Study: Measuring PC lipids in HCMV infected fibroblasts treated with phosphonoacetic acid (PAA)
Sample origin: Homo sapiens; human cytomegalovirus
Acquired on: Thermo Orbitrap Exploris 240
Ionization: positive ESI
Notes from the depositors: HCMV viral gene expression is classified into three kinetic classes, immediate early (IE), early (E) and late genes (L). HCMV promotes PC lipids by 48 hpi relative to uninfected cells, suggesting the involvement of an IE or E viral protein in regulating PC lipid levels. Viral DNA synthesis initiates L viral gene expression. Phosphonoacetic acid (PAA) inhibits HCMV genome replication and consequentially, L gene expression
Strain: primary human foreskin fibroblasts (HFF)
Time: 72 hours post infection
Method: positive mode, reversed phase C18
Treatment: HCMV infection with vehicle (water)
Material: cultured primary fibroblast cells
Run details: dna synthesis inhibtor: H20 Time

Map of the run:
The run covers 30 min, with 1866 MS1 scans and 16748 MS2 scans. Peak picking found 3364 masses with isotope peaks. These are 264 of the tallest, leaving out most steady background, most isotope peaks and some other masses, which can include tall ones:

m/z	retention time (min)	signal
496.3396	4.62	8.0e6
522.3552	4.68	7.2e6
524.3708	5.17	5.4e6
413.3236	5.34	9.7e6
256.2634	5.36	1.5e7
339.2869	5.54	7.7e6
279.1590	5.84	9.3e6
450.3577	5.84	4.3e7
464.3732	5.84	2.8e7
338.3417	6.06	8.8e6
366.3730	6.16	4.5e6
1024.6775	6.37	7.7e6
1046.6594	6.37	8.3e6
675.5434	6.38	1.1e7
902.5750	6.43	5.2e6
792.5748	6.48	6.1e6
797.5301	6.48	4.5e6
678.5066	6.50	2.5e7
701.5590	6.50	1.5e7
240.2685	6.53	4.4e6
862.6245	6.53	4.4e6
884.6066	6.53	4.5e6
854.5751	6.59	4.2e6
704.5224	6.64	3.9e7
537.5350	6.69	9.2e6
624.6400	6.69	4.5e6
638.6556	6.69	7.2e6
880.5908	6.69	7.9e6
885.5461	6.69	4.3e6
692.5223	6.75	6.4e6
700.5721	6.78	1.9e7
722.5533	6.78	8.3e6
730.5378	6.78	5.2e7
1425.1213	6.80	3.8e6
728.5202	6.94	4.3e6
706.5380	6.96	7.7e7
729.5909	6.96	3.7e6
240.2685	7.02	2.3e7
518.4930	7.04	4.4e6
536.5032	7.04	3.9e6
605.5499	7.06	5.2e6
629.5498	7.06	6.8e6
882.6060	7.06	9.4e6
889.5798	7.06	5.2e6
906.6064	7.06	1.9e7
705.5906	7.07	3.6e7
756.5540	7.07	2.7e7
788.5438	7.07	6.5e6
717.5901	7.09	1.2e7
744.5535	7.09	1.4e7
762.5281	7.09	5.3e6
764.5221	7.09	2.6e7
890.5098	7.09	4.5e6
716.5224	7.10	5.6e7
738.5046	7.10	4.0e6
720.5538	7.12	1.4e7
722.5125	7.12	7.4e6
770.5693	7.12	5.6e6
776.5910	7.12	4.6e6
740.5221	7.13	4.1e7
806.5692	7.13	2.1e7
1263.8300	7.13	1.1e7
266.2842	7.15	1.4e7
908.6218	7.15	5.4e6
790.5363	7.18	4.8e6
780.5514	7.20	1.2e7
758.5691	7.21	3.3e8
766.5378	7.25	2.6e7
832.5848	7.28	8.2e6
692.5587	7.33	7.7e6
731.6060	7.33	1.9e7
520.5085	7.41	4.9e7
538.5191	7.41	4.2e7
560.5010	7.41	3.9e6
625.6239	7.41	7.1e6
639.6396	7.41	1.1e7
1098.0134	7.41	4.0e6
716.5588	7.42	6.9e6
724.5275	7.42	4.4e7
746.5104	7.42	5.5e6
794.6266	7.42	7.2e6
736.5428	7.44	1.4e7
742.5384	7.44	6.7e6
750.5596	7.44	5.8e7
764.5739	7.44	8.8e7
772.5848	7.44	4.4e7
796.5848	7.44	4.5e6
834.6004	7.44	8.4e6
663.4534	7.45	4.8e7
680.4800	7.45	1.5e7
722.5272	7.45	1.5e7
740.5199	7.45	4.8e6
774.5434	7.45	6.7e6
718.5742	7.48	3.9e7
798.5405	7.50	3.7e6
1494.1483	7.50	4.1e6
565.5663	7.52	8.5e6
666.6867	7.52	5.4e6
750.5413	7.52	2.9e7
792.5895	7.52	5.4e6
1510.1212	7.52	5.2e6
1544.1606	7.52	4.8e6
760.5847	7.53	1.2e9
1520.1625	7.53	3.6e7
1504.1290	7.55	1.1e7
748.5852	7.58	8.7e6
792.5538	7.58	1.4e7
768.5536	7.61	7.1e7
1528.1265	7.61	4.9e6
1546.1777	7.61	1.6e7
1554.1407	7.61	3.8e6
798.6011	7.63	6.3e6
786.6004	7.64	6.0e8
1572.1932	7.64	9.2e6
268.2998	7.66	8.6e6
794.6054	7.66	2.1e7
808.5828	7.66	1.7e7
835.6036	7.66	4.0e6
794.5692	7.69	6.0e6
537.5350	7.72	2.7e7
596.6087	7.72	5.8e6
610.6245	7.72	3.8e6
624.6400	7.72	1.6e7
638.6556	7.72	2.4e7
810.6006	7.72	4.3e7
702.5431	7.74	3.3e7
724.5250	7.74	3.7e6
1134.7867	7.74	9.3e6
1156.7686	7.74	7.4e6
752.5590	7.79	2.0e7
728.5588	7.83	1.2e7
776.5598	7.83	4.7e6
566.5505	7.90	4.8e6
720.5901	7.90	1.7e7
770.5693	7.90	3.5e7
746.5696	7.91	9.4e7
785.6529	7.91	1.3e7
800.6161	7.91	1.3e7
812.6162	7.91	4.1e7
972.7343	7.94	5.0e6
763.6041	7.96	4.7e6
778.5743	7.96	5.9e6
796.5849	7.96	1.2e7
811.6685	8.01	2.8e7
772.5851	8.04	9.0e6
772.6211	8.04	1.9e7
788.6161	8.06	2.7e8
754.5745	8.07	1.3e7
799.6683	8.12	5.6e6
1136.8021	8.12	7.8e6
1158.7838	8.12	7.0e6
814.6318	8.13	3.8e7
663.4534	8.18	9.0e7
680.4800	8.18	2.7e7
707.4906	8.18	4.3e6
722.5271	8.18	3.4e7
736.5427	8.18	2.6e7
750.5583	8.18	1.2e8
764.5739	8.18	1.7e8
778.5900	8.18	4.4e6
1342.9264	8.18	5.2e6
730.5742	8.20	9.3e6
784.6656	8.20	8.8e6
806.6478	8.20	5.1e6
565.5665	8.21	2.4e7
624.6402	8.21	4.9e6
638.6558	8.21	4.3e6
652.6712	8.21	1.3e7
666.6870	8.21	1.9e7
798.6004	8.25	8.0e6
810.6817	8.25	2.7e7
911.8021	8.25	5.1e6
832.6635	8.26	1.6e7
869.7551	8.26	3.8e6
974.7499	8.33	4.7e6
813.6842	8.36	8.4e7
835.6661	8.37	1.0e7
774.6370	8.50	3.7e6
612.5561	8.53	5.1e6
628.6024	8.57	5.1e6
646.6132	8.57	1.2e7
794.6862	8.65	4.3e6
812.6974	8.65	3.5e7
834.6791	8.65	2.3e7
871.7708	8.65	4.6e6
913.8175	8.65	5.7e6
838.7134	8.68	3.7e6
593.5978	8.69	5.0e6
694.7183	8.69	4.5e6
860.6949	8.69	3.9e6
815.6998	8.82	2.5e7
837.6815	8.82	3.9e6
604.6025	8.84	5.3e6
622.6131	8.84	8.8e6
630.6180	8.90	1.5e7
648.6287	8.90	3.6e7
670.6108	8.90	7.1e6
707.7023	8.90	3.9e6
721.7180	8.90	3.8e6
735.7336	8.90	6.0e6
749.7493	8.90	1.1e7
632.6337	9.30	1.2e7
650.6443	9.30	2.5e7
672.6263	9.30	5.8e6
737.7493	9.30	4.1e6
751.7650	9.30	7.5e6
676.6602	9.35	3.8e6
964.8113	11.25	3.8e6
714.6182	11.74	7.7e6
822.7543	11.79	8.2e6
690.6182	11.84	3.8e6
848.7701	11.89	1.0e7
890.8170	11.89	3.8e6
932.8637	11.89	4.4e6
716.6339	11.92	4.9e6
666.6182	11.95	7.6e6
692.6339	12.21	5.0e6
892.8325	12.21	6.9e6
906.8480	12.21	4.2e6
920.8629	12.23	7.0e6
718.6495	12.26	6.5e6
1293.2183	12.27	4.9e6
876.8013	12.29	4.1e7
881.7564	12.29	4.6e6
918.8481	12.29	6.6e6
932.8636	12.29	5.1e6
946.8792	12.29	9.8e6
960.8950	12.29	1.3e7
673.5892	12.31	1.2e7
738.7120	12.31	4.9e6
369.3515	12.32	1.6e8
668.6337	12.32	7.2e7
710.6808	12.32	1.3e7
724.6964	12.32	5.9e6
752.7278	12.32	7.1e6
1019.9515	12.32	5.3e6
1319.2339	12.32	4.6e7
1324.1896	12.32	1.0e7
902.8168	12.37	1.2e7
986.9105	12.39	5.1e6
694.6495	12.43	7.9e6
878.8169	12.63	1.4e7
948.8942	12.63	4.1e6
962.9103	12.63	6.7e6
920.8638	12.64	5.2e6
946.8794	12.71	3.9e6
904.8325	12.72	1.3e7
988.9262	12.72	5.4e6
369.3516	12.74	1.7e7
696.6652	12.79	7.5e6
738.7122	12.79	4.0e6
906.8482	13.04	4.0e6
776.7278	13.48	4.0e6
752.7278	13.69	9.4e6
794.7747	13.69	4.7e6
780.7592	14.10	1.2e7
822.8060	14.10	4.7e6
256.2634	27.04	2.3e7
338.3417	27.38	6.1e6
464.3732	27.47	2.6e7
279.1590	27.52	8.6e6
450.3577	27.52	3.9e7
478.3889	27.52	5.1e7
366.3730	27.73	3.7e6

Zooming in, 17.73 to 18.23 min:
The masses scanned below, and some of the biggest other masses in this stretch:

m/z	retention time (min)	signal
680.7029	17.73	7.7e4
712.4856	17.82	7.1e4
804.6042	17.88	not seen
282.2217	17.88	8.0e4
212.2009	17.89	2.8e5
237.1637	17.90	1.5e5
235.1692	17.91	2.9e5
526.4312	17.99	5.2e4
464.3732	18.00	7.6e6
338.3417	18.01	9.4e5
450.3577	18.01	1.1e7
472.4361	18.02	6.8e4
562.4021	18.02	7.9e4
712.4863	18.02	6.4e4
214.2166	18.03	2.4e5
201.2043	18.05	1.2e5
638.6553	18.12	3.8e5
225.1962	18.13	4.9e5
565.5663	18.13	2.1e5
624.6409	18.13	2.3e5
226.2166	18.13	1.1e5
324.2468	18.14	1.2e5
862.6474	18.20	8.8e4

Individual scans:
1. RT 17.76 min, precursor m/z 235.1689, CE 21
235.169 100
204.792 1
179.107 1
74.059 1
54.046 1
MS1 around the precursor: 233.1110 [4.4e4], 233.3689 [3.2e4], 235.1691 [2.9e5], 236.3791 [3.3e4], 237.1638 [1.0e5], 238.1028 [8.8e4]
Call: Best ion formula, uncertain: C15H23O2+. This scan alone may not settle the call.

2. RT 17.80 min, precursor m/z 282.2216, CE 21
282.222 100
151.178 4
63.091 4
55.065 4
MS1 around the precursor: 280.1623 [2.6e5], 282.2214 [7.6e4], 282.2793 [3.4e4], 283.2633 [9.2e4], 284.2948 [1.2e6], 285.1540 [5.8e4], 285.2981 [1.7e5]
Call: Best ion formula, uncertain: C20H28N+.

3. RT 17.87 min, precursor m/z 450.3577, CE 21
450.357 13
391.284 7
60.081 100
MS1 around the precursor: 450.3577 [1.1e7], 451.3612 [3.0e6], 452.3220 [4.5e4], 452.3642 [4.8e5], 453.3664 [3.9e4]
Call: Composition C27H48NO4+; not identified further. (p = 0.97).
Fragment ions:
60.081: C3H10N+
391.284: C24H39O4+ (loss of C3H9N)
450.357: precursor

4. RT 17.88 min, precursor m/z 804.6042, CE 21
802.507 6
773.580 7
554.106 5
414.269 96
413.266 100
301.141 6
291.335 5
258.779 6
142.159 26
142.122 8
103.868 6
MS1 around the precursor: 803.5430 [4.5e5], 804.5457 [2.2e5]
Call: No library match. No formula scored well.

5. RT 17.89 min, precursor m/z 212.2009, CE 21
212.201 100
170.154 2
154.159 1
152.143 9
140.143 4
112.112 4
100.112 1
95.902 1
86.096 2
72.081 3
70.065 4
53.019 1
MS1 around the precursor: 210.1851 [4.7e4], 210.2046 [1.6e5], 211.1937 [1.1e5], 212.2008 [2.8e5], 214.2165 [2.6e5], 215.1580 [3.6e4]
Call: Composition C13H26NO+; not identified further. (p = 0.99).
Fragment ions:
70.065: C4H8N+
72.081: C4H10N+
86.096: C5H12N+
100.112: C6H14N+
112.112: C7H14N+
140.143: C9H18N+ (loss of C4H8O)
152.143: C10H18N+ (loss of C3H8O)
154.159: C10H20N+ (loss of C3H6O)
170.154: C10H20NO+ (loss of C3H6)
212.201: precursor

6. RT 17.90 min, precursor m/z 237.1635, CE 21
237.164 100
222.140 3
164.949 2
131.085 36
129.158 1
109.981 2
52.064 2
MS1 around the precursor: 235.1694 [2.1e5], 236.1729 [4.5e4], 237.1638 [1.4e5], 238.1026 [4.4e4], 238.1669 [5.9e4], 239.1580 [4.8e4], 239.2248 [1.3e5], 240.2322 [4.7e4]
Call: Composition C18H21+; not identified further. (p = 0.97).
Fragment ions:
131.085: C10H11+
237.164: precursor

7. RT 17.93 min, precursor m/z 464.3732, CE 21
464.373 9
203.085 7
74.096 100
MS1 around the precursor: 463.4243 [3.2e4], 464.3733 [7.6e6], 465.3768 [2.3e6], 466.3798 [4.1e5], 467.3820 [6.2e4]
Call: Best ion formula, uncertain: C28H50NO4+. (p = 0.78).
Fragment ions:
74.096: C4H12N+
464.373: precursor

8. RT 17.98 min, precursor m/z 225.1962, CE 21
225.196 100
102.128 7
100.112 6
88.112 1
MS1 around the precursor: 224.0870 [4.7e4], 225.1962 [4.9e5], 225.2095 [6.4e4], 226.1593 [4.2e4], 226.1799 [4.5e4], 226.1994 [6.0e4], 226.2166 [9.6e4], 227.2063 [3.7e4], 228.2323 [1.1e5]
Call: [M+H]+ of C13H24N2O: Dicyclohexylurea, O=C(NC1CCCCC1)NC1CCCCC1. (p = 0.92). Likely class: Organic carbonic acids and derivatives.
Candidates for C13H24N2O [M+H]+, with the chance of each:
Dicyclohexylurea, O=C(NC1CCCCC1)NC1CCCCC1 0.92
other 0.08
Fragment ions:
88.112: C5H14N+
100.112: C6H14N+ from *NC1CCCCC1
102.128: C6H16N+
225.196: precursor

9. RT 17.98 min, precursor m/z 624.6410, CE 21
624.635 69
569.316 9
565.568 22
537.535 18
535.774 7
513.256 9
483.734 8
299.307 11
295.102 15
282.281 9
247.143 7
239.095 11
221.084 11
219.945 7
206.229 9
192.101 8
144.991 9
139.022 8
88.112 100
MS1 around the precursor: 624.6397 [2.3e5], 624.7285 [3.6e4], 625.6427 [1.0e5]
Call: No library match. No formula scored well. Neutral losses: C3H9N to 565.568.

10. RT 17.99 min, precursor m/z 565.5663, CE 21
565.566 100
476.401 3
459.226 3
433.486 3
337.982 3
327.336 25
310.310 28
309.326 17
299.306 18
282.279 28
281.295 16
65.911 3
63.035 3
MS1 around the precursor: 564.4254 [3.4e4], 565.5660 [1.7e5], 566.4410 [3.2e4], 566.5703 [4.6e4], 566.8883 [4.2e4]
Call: Likely N-[2-(hexadecanoylamino)ethyl]octadecanamide, CCCCCCCCCCCCCCCCCC(=O)NCCNC(=O)CCCCCCCCCCCCCCC or a close isomer (C36H72N2O2, [M+H]+). (p = 0.72).
Fragment ions:
281.295: C18H37N2+
282.279: C18H36NO+
299.306: C18H39N2O+
309.326: C20H41N2+
310.310: C20H40NO+
327.336: C20H43N2O+
565.566: precursor

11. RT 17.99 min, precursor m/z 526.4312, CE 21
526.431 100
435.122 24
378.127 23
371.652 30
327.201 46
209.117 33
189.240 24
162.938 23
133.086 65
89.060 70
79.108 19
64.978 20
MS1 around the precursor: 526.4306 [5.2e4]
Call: Ion C27H60NO8+, likely [M+NH4]+ of C27H56O8; structure open. This scan alone may not settle the call. (p = 0.90).
Candidates for C27H56O8 [M+NH4]+, with the chance of each:
CCCCCCCCCCCC(C)OCCOCCOCCOCCOCCOCCOCCO (in silico) 0.06
CCCCCCCCCCCCCOCCOCCOCCOCCOCCOCCOCCO 0.05
other 0.89
Fragment ions:
209.117: C12H17O3+
327.201: C14H31O8+
526.431: precursor

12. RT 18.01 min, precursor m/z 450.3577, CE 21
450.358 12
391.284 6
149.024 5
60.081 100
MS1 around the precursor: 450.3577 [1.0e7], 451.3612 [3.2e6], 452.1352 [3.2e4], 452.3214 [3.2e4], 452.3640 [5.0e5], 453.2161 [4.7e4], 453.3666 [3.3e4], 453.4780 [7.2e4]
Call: Composition C27H48NO4+; not identified further. (p = 0.97).
Fragment ions:
60.081: C3H10N+
149.024: C8H5O3+
391.284: C24H39O4+ (loss of C3H9N)
450.358: precursor

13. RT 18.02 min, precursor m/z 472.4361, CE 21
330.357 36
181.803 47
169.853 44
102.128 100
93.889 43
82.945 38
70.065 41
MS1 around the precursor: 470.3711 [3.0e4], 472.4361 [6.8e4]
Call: Best ion formula, uncertain: C28H58NO4+. This scan alone may not settle the call.

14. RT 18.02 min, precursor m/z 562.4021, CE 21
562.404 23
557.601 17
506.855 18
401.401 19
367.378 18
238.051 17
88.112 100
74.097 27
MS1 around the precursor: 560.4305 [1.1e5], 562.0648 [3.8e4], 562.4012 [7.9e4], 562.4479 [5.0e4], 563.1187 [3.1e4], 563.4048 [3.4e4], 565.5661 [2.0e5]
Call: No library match. No formula scored well. The spectrum may be mixed.

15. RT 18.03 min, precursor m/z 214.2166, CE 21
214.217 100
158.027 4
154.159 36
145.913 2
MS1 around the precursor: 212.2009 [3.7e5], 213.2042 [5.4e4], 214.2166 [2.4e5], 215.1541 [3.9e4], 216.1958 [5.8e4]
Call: Ion C13H28NO+, likely [M+H]+ of C13H27NO; structure open. (p = 0.93).
Fragment ions:
154.159: C10H20N+ (loss of C3H8O)
214.217: precursor

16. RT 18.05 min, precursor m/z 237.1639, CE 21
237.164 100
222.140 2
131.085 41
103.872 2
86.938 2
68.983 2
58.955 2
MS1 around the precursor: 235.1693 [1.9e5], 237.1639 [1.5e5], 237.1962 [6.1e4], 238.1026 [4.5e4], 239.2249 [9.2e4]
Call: Composition C18H21+; not identified further. (p = 0.96).
Fragment ions:
131.085: C10H11+
237.164: precursor

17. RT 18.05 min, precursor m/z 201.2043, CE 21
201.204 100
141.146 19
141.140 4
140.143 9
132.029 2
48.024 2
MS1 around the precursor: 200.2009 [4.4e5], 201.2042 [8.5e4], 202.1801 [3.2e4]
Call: Composition C12H26NO+; not identified further. What was isolated is the M+1 isotope of that ion.

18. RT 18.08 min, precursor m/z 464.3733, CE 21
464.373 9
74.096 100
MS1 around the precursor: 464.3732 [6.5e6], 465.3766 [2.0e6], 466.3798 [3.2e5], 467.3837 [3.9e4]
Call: Best ion formula, uncertain: C28H50NO4+. (p = 0.78).
Fragment ions:
74.096: C4H12N+
464.373: precursor

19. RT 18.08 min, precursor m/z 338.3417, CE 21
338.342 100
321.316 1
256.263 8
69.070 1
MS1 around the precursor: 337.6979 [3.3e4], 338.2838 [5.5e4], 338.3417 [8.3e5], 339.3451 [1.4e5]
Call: Composition C22H44NO+; not identified further. (p = 0.98).
Candidates for C22H43NO [M+H]+, with the chance of each:
N-cyclohexylhexadecanamide, CCCCCCCCCCCCCCCC(=O)NC1CCCCC1 0.28
other 0.72
Fragment ions:
69.070: C5H9+
256.263: C16H34NO+ (loss of C6H10)
321.316: C22H41O+ (loss of NH3)
338.342: precursor

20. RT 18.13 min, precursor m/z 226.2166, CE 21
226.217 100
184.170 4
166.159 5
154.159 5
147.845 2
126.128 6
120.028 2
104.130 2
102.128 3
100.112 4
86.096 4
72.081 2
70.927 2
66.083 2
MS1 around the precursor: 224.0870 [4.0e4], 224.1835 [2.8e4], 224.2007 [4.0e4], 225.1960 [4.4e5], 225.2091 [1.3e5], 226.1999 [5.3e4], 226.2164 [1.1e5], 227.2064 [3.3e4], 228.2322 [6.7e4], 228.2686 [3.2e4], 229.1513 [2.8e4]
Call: Best ion formula, uncertain: C14H28NO+. (p = 0.84).
Fragment ions:
72.081: C4H10N+
86.096: C5H12N+
100.112: C6H14N+
102.128: C6H16N+
126.128: C8H16N+
154.159: C10H20N+ (loss of C4H8O)
166.159: C11H20N+ (loss of C3H8O)
184.170: C11H22NO+ (loss of C3H6)
226.217: precursor

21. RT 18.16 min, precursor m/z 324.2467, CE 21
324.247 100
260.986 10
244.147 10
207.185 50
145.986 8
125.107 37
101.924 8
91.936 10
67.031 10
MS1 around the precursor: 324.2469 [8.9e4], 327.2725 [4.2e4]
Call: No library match. Tentative formulas, best first: C18H34N3S+, score 0.41.

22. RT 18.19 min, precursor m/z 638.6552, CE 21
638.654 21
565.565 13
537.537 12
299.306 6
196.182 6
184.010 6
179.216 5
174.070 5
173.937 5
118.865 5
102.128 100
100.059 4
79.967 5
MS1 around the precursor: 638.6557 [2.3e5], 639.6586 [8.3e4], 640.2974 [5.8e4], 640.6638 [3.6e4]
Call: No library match. Tentative formulas, best first: C40H84N3O2+, score 0.18.

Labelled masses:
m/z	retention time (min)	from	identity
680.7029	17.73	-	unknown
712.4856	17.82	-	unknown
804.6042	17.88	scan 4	unknown
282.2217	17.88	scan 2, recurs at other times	tentatively C20H28N+ (perhaps background, or a peak's tail)
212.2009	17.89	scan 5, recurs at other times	C13H26NO+ (perhaps background, or a peak's tail)
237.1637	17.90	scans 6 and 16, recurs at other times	C18H21+ (perhaps background, or a peak's tail)
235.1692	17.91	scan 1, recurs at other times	tentatively C15H23O2+ (perhaps background, or a peak's tail)
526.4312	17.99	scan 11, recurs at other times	probably C27H56O8 [M+NH4]+ (perhaps background, or a peak's tail)
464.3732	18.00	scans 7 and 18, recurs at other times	tentatively C28H50NO4+ (perhaps background, or a peak's tail)
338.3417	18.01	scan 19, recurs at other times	C22H44NO+ (perhaps background, or a peak's tail)
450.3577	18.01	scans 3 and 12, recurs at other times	C27H48NO4+ (perhaps background, or a peak's tail)
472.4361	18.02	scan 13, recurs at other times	tentatively C28H58NO4+ (perhaps background, or a peak's tail)
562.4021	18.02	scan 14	unknown
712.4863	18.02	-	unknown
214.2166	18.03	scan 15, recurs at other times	probably C13H27NO [M+H]+ (perhaps background, or a peak's tail)
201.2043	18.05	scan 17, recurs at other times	perhaps an isotope peak of C12H26NO+ (perhaps background, or a peak's tail)
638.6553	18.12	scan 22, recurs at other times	unknown (perhaps background, or a peak's tail)
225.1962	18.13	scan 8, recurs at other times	Dicyclohexylurea, C13H24N2O [M+H]+, usually a lab contaminant (perhaps background, or a peak's tail)
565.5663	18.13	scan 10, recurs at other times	likely N-[2-(hexadecanoylamino)ethyl]octadecanamide or an isomer, C36H72N2O2 [M+H]+, usually a lab contaminant (perhaps background, or a peak's tail)
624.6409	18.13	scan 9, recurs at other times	unknown (perhaps background, or a peak's tail)
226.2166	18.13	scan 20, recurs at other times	tentatively C14H28NO+ (perhaps background, or a peak's tail)
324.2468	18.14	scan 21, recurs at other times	unknown (perhaps background, or a peak's tail)
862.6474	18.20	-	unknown